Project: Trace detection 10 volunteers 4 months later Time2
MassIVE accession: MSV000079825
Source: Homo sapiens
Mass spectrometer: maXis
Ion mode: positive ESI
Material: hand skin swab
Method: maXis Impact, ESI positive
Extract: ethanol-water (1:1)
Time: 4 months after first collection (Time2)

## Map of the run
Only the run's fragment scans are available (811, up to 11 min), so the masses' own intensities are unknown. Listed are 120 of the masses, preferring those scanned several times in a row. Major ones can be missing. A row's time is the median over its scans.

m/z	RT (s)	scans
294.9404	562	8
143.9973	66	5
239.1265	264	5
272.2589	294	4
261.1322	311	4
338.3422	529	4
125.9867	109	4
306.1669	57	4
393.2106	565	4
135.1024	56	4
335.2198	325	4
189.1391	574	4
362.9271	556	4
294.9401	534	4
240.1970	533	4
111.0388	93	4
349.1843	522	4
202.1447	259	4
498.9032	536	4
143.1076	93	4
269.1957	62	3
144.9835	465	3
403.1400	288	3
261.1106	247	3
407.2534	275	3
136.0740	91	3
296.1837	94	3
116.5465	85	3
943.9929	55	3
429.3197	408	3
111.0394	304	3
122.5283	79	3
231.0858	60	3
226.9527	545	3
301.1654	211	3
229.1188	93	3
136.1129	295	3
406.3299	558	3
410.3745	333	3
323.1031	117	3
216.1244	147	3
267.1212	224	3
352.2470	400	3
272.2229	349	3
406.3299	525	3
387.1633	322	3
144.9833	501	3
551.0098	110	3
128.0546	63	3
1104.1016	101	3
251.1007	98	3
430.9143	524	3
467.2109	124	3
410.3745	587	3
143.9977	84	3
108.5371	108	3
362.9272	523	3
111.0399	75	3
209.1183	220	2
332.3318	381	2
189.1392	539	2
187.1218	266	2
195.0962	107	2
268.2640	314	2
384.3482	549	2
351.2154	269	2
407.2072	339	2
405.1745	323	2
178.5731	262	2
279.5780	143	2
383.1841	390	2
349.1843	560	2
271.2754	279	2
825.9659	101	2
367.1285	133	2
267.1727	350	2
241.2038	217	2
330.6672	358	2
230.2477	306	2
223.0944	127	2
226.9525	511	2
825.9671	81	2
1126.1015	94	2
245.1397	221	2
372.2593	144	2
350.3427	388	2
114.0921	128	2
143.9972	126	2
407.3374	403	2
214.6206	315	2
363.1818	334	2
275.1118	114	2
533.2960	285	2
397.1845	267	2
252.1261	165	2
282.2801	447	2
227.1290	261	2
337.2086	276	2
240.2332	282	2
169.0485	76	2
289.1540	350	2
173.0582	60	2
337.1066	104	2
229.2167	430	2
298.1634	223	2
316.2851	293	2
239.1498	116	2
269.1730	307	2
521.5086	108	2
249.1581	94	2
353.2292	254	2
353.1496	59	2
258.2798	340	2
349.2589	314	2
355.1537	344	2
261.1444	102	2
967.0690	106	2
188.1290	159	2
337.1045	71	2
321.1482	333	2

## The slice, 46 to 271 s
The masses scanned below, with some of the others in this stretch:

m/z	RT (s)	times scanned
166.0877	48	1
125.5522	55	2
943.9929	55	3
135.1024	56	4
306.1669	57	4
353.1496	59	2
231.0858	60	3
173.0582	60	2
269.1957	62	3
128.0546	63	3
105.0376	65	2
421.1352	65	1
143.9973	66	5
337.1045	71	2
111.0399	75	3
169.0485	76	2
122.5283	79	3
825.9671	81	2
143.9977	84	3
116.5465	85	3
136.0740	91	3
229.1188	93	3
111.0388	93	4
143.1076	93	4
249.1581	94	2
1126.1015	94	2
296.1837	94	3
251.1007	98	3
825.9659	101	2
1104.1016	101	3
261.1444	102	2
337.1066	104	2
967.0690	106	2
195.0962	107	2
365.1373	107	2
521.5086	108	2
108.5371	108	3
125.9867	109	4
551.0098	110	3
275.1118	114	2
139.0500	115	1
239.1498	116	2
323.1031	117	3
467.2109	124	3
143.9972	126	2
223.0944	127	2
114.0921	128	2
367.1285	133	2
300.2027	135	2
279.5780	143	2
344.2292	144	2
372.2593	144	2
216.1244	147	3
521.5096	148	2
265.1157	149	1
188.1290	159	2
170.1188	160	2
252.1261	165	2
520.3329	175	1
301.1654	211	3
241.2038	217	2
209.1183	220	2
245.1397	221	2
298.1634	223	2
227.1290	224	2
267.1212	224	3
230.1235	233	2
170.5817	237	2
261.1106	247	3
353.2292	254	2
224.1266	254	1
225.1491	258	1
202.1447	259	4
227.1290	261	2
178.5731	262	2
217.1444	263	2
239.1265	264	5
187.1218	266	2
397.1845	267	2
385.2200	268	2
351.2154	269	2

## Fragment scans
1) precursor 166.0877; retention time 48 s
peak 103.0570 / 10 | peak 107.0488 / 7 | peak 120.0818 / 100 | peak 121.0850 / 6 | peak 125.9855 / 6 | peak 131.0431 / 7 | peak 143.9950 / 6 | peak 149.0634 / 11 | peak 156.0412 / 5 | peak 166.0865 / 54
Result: Composition C9H12NO2+; not identified further. Estimated probability 0.98.
Fragment ions: 166.0865 = C9H12NO2+ (precursor); 120.0818 = C8H10N+ (loss of CH2O2); 107.0488 = C7H7O+ (loss of C2H5NO)
Candidates, with the chance of each: Cinnamic acid, O=C(O)C=Cc1ccccc1 as [M+NH4]+ 0.24; Phenylalanine, NC(Cc1ccccc1)C(=O)O as [M+H]+ 0.07; none of these 0.69

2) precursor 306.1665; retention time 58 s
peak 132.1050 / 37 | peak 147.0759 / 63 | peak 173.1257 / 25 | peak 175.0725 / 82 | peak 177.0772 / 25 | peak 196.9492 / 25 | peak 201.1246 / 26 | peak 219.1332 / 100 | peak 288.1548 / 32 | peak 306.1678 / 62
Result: Tentative composition C12H24N3O6+.

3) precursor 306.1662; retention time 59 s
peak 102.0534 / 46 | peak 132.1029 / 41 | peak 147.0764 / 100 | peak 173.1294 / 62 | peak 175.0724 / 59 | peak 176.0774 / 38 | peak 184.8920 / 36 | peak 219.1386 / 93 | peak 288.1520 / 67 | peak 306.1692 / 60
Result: Tentative composition C12H24N3O6+. Estimated probability 0.57.
Fragment ions: 306.1692 = C12H24N3O6+ (precursor); 288.1520 = C12H22N3O5+ (loss of H2O); 175.0724 = C6H11N2O4+; 173.1294 = C8H17N2O2+; 147.0764 = C5H11N2O3+; 132.1029 = C6H14NO2+; 102.0534 = C4H8NO2+
Candidates for C12H23N3O6 [M+H]+, with the chance of each: Ser-Ser-Leu, CC(C)CC(NC(=O)C(CO)NC(=O)C(N)CO)C(=O)O 0.19; Ser-Ser-Ile, CCC(C)C(NC(=O)C(CO)NC(=O)C(N)CO)C(=O)O 0.15; Leu-Ser-Ser, CC(C)CC(N)C(=O)NC(CO)C(=O)NC(CO)C(=O)O 0.06; Ser-Leu-Ser, CC(C)CC(NC(=O)C(N)CO)C(=O)NC(CO)C(=O)O 0.04; Ser-Ile-Ser, CCC(C)C(NC(=O)C(N)CO)C(=O)NC(CO)C(=O)O 0.03; none of these 0.53

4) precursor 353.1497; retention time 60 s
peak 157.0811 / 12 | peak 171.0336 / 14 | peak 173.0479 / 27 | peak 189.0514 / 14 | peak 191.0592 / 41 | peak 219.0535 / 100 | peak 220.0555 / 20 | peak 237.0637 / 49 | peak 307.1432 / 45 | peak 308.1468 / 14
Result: Tentative composition C20H21N2O4+. Estimated probability 0.71.
Fragment ions: 307.1432 = C19H19N2O2+ (loss of CH2O2); 237.0637 = C14H9N2O2+; 191.0592 = C13H7N2+

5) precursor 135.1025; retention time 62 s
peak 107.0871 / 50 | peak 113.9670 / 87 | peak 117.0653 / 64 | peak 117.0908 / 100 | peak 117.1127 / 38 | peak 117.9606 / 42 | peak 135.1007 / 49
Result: Tentative composition C6H15O3+.

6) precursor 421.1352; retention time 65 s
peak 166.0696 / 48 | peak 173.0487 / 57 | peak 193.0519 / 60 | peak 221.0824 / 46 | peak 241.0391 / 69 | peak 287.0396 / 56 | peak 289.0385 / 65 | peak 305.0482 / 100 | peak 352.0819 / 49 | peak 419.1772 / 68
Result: Tentative composition C21H22N2NaO6+. Another ion of the same compound would help confirm this. Estimated probability 0.59.
Fragment ions: 221.0824 = C12H13O4+; 166.0696 = C5H12NO5+

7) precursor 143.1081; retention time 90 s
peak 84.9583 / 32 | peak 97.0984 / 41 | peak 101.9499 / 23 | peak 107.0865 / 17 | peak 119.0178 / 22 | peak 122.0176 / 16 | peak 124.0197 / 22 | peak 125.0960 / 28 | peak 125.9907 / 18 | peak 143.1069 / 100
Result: Tentative composition C8H15O2+.

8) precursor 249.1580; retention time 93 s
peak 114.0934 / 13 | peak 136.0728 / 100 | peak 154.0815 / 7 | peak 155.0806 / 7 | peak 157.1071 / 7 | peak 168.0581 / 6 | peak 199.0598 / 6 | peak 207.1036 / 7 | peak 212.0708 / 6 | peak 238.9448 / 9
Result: Tentative composition C12H22N2NaO2+. A better scan would help confirm this. Estimated probability 0.71.
Fragment ions: 136.0728 = C6H11NNaO+

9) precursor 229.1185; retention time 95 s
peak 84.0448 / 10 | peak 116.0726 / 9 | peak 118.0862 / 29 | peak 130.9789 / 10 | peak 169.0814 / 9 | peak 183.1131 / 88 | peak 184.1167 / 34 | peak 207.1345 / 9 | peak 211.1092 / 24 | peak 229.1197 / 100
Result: Tentative composition C10H17N2O4+. Estimated probability 0.64.
Fragment ions: 229.1197 = C10H17N2O4+ (precursor); 211.1092 = C10H15N2O3+ (loss of H2O); 183.1131 = C9H15N2O2+ (loss of CH2O2); 118.0862 = C5H12NO2+; 84.0448 = C4H6NO+
Candidates for C10H16N2O4 [M+H]+, with the chance of each: Pyroglutamylvaline, CC(C)C(NC(=O)C1CCC(=O)N1)C(=O)O 0.21; none of these 0.79

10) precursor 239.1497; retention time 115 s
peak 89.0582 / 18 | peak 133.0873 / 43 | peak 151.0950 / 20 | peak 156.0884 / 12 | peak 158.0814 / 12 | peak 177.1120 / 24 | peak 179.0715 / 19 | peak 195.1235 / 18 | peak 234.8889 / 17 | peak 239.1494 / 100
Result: Tentative composition C10H23O6+. A better scan would help confirm this.

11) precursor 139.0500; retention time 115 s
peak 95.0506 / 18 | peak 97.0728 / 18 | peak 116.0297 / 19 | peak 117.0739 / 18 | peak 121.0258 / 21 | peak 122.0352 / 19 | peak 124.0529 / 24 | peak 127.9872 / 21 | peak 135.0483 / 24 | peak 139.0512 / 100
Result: Tentative composition C6H7N2O2+. A better scan would help confirm this. Much of the strong signal is not assigned to this ion.

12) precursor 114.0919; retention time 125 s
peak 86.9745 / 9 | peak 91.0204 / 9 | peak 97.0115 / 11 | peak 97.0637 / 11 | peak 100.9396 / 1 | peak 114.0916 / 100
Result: Composition C6H12NO+; not identified further.

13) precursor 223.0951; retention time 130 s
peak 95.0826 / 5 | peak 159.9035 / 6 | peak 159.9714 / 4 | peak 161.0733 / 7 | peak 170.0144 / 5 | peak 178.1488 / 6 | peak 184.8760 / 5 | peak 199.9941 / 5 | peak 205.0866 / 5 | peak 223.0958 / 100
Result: Tentative composition C10H16NaO4+. Another ion of the same compound would help confirm this.

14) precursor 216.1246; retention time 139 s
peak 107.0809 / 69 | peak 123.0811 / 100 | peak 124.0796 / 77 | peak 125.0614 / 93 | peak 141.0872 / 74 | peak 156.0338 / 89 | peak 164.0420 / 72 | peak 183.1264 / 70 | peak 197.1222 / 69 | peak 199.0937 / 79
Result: Tentative composition C10H18NO4+. Much of the strong signal is not assigned to this ion.

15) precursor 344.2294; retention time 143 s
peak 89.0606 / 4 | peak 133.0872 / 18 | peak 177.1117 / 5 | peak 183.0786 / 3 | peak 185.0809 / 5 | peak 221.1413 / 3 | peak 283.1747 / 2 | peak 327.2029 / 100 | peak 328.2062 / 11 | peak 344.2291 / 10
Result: Best structure, with high confidence: heptaethylene glycol, OCCOCCOCCOCCOCCOCCOCCO (C14H30O8, [M+NH4]+). Estimated probability 0.95.
Fragment ions: 344.2291 = C14H34NO8+ (precursor); 327.2029 = C14H31O8+ (loss of NH3); 185.0809 = C9H13O4+; 177.1117 = C8H17O4+ from *CCOCCOCCOCCO; 133.0872 = C6H13O3+ from *CCOCCOCCO; 89.0606 = C4H9O2+ from *CCOCCO
Candidates for C14H30O8 [M+NH4]+, with the chance of each: heptaethylene glycol, OCCOCCOCCOCCOCCOCCOCCO 0.95; none of these 0.05

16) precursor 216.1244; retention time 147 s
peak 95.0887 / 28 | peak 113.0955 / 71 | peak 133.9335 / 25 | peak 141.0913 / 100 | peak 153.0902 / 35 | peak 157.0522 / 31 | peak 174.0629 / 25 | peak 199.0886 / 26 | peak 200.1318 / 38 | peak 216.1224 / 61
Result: Tentative composition C10H18NO4+. Much of the strong signal is not assigned to this ion.

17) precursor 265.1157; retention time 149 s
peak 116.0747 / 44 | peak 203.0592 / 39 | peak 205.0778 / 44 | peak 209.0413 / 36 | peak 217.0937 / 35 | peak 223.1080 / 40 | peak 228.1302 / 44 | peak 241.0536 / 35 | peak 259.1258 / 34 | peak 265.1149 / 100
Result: Tentative composition C11H18N2NaO4+. Another ion of the same compound would help confirm this. Much of the strong signal is not assigned to this ion.

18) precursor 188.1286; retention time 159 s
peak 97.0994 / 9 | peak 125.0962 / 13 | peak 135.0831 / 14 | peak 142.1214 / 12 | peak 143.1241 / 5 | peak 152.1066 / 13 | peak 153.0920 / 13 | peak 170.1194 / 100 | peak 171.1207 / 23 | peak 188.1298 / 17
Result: C9H18NO3+; most likely C9H17NO3 as [M+H]+. No structure assigned. Estimated probability 0.93. Class: Fatty Acyls.
Fragment ions: 188.1298 = C9H18NO3+ (precursor); 170.1194 = C9H16NO2+ (loss of H2O); 153.0920 = C9H13O2+ (loss of H2O + NH3); 152.1066 = C9H14NO+ (loss of 2 H2O); 142.1214 = C8H16NO+ (loss of CH2O2); 125.0962 = C8H13O+ (loss of CH5NO2); 97.0994 = C7H13+ (loss of C2H5NO3)
Candidates for C9H17NO3 [M+H]+, with the chance of each: 9-amino-9-oxononanoic acid, NC(=O)CCCCCCCC(=O)O 0.31; 3-(2-amino-2-oxoethyl)-5-methylhexanoic acid, CC(C)CC(CC(N)=O)CC(=O)O 0.05; none of these 0.64

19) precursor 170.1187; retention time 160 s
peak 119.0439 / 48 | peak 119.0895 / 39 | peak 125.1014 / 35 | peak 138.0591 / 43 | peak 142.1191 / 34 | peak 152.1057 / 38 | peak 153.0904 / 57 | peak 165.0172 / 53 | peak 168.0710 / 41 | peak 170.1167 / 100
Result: Tentative composition C9H16NO2+. Much of the strong signal is not assigned to this ion.

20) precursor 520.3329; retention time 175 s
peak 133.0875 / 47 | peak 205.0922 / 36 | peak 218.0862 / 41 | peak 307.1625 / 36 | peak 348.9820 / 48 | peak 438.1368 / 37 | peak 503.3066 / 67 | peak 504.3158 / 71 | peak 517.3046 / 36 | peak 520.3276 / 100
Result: Tentative composition C22H50NO12+. A better scan would help confirm this. Much of the strong signal is not assigned to this ion.

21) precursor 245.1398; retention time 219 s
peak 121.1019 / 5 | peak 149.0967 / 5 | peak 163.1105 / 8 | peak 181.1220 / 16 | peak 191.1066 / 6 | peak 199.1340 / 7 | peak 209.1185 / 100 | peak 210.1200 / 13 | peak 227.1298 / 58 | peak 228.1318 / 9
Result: C12H21O5+; most likely C12H20O5 as [M+H]+. No structure assigned. Estimated probability 0.77.
Fragment ions: 227.1298 = C12H19O4+ (loss of H2O); 209.1185 = C12H17O3+ (loss of 2 H2O); 199.1340 = C11H19O3+ (loss of CH2O2); 191.1066 = C12H15O2+ (loss of 3 H2O); 181.1220 = C11H17O2+ (loss of CH2O2 + H2O); 163.1105 = C11H15O+; 149.0967 = C10H13O+; 121.1019 = C9H13+

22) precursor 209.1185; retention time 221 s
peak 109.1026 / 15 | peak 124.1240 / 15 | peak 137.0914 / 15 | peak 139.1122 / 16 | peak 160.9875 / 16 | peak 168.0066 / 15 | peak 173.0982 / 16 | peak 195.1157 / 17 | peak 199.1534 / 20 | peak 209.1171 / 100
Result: Tentative composition C12H17O3+.

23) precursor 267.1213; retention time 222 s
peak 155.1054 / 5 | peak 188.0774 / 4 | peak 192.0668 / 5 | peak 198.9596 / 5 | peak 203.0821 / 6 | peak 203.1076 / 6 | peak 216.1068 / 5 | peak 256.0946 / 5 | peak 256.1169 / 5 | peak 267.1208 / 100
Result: Appears at about the same time as scan 21, and together they fit one molecule, C12H20O5, as [M+H]+ there and [M+Na]+ here. That would make the ion C12H20NaO5+.

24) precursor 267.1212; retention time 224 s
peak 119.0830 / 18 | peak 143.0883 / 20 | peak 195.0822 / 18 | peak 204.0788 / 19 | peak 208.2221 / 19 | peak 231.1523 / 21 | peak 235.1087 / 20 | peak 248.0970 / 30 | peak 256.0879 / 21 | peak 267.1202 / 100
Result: Comes out with scan 21, and together they fit one molecule, C12H20O5, as [M+H]+ there and [M+Na]+ here. That would make the ion C12H20NaO5+.

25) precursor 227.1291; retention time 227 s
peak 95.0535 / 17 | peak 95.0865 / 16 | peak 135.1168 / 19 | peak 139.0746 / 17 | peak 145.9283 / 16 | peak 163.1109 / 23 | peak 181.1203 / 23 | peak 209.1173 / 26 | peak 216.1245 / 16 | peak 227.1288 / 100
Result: Elutes with scan 21, and together they fit one molecule, C12H20O5, as [M+H]+ there and [M+H-H2O]+ here. That would make the ion C12H19O4+.

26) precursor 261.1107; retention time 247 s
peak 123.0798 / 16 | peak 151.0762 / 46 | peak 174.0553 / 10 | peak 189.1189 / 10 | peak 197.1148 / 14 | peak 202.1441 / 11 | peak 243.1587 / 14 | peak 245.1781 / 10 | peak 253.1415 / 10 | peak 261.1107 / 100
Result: Tentative composition C13H18NaO4+. Another ion of the same compound would help confirm this.

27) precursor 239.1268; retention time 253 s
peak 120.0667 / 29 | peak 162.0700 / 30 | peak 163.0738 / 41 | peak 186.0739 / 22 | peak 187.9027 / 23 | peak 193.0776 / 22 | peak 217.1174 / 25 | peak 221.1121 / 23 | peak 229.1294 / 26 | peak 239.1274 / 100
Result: Composition C13H19O4+; not identified further. A better scan would help confirm this. Much of the strong signal is not assigned to this ion.

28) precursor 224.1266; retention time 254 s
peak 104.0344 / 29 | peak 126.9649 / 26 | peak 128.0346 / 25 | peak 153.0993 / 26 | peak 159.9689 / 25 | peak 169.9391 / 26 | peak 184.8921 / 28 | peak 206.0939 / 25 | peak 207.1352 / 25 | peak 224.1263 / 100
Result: Tentative composition C10H19NNaO3+. Another ion of the same compound would help confirm this. Much of the strong signal is not assigned to this ion.

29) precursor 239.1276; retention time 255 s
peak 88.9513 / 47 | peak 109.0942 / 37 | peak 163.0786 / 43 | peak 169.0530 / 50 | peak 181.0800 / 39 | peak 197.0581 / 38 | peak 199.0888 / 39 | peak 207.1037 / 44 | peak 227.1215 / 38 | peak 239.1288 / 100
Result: Tentative composition C13H19O4+. A better scan would help confirm this. Much of the strong signal is not assigned to this ion.

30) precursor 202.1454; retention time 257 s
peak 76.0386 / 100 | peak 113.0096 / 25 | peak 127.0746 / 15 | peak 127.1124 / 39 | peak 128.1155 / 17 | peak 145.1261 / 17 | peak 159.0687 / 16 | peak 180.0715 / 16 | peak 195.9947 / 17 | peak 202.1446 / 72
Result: C10H20NO3+; most likely C10H19NO3 as [M+H]+. No structure assigned.

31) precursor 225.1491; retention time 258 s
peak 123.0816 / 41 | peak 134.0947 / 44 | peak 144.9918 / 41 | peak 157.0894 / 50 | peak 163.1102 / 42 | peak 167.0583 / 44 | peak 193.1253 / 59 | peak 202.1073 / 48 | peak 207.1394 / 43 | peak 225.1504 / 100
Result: Tentative composition C13H21O3+. Much of the strong signal is not assigned to this ion.

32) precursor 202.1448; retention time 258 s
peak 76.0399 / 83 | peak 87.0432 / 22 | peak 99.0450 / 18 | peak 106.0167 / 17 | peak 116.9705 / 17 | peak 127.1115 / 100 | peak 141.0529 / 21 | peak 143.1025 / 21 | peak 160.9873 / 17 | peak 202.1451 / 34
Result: C10H20NO3+; most likely C10H19NO3 as [M+H]+. No structure assigned. Estimated probability 0.81.
Fragment ions: 202.1451 = C10H20NO3+ (precursor); 127.1115 = C8H15O+ (loss of C2H5NO2); 99.0450 = C5H7O2+; 87.0432 = C4H7O2+; 76.0399 = C2H6NO2+
Candidates for C10H19NO3 [M+H]+, with the chance of each: Capryloylglycine, CCCCCCCC(=O)NCC(=O)O 0.44; none of these 0.56

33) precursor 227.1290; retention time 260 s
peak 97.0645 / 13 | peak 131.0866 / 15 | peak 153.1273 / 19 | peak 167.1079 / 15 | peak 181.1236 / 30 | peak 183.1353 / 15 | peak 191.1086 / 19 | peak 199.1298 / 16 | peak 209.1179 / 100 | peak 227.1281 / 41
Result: Composition C12H19O4+; not identified further. Estimated probability 0.92.
Fragment ions: 227.1281 = C12H19O4+ (precursor); 209.1179 = C12H17O3+ (loss of H2O); 191.1086 = C12H15O2+ (loss of 2 H2O); 181.1236 = C11H17O2+ (loss of CH2O2); 167.1079 = C10H15O2+ (loss of C2H4O2); 153.1273 = C10H17O+ (loss of C2H2O3); 131.0866 = C10H11+; 97.0645 = C6H9O+

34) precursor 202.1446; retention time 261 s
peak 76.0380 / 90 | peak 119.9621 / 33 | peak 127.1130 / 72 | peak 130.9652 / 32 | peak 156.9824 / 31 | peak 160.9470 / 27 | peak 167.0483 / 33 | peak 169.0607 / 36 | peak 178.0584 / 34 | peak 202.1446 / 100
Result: C10H20NO3+; most likely C10H19NO3 as [M+H]+. No structure assigned.

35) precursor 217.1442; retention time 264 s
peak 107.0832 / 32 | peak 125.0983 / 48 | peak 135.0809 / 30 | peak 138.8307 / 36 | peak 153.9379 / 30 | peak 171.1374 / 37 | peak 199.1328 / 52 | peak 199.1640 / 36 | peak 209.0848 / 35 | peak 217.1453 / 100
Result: Tentative composition C11H21O4+. Much of the strong signal is not assigned to this ion.

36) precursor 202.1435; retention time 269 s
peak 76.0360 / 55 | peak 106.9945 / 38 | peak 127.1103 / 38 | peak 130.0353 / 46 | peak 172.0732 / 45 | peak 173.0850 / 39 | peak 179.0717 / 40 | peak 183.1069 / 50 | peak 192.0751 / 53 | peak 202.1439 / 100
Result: Tentative composition C10H20NO3+. A better scan would help confirm this. Much of the strong signal is not assigned to this ion.

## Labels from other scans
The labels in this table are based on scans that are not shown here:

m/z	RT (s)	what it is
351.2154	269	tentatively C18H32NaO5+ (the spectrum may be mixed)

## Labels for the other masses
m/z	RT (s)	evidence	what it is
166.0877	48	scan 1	C9H12NO2+
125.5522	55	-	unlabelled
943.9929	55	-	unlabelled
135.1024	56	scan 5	tentatively C6H15O3+
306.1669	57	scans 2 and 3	tentatively C12H24N3O6+
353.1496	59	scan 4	tentatively C20H21N2O4+
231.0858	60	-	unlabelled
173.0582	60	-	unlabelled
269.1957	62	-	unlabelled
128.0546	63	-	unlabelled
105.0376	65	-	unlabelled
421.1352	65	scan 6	tentatively C21H22N2NaO6+
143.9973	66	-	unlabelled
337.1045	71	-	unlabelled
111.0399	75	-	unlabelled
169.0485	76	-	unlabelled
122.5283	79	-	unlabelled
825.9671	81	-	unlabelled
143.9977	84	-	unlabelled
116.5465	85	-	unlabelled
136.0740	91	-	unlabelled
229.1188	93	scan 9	tentatively C10H17N2O4+
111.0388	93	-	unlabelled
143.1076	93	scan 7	tentatively C8H15O2+
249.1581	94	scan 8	tentatively C12H22N2NaO2+
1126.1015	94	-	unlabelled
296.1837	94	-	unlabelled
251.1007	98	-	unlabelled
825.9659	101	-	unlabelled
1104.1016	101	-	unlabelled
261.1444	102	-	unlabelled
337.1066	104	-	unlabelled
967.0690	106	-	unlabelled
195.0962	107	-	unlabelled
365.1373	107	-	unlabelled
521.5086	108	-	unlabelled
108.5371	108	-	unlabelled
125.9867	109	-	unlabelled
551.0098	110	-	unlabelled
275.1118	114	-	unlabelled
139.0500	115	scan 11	tentatively C6H7N2O2+ (the spectrum may be mixed)
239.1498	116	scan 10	tentatively C10H23O6+
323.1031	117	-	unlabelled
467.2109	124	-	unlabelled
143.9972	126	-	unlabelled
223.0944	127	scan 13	tentatively C10H16NaO4+
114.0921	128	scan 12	probably C6H12NO+
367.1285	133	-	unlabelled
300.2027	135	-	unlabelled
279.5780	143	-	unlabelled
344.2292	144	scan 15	heptaethylene glycol, C14H30O8 [M+NH4]+, usually a lab contaminant
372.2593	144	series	probably a PEG-type polymer or detergent, one of a series 44.026 Da apart in neutral mass
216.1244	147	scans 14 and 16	tentatively C10H18NO4+ (the spectrum may be mixed)
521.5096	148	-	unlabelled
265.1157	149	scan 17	tentatively C11H18N2NaO4+ (the spectrum may be mixed)
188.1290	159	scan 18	probably C9H17NO3 [M+H]+
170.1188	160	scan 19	tentatively C9H16NO2+ (the spectrum may be mixed)
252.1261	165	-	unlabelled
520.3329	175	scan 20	tentatively C22H50NO12+ (the spectrum may be mixed)
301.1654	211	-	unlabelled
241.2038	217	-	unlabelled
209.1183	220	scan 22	tentatively C12H17O3+
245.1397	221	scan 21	probably C12H20O5 [M+H]+
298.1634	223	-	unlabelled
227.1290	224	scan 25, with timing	probably [M+H-H2O]+ of the molecule that gives 245.1397 (C12H20O5)
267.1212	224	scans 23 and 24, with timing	probably [M+Na]+ of the molecule that gives 245.1397 (C12H20O5)
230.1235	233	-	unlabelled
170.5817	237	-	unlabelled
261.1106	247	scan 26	tentatively C13H18NaO4+
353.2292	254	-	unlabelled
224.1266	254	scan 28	tentatively C10H19NNaO3+ (the spectrum may be mixed)
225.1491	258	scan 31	tentatively C13H21O3+ (the spectrum may be mixed)
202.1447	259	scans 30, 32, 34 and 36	probably C10H19NO3 [M+H]+
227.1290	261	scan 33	C12H19O4+
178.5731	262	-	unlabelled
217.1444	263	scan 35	tentatively C11H21O4+ (the spectrum may be mixed)
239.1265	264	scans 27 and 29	probably C13H19O4+ (the spectrum may be mixed)
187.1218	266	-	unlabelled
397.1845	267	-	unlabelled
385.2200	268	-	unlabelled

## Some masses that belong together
- At 221 s, 3 masses probably come from one molecule, C12H20O5: 245.1397 [M+H]+, 267.1212 [M+Na]+ and 227.1290 [M+H-H2O]+.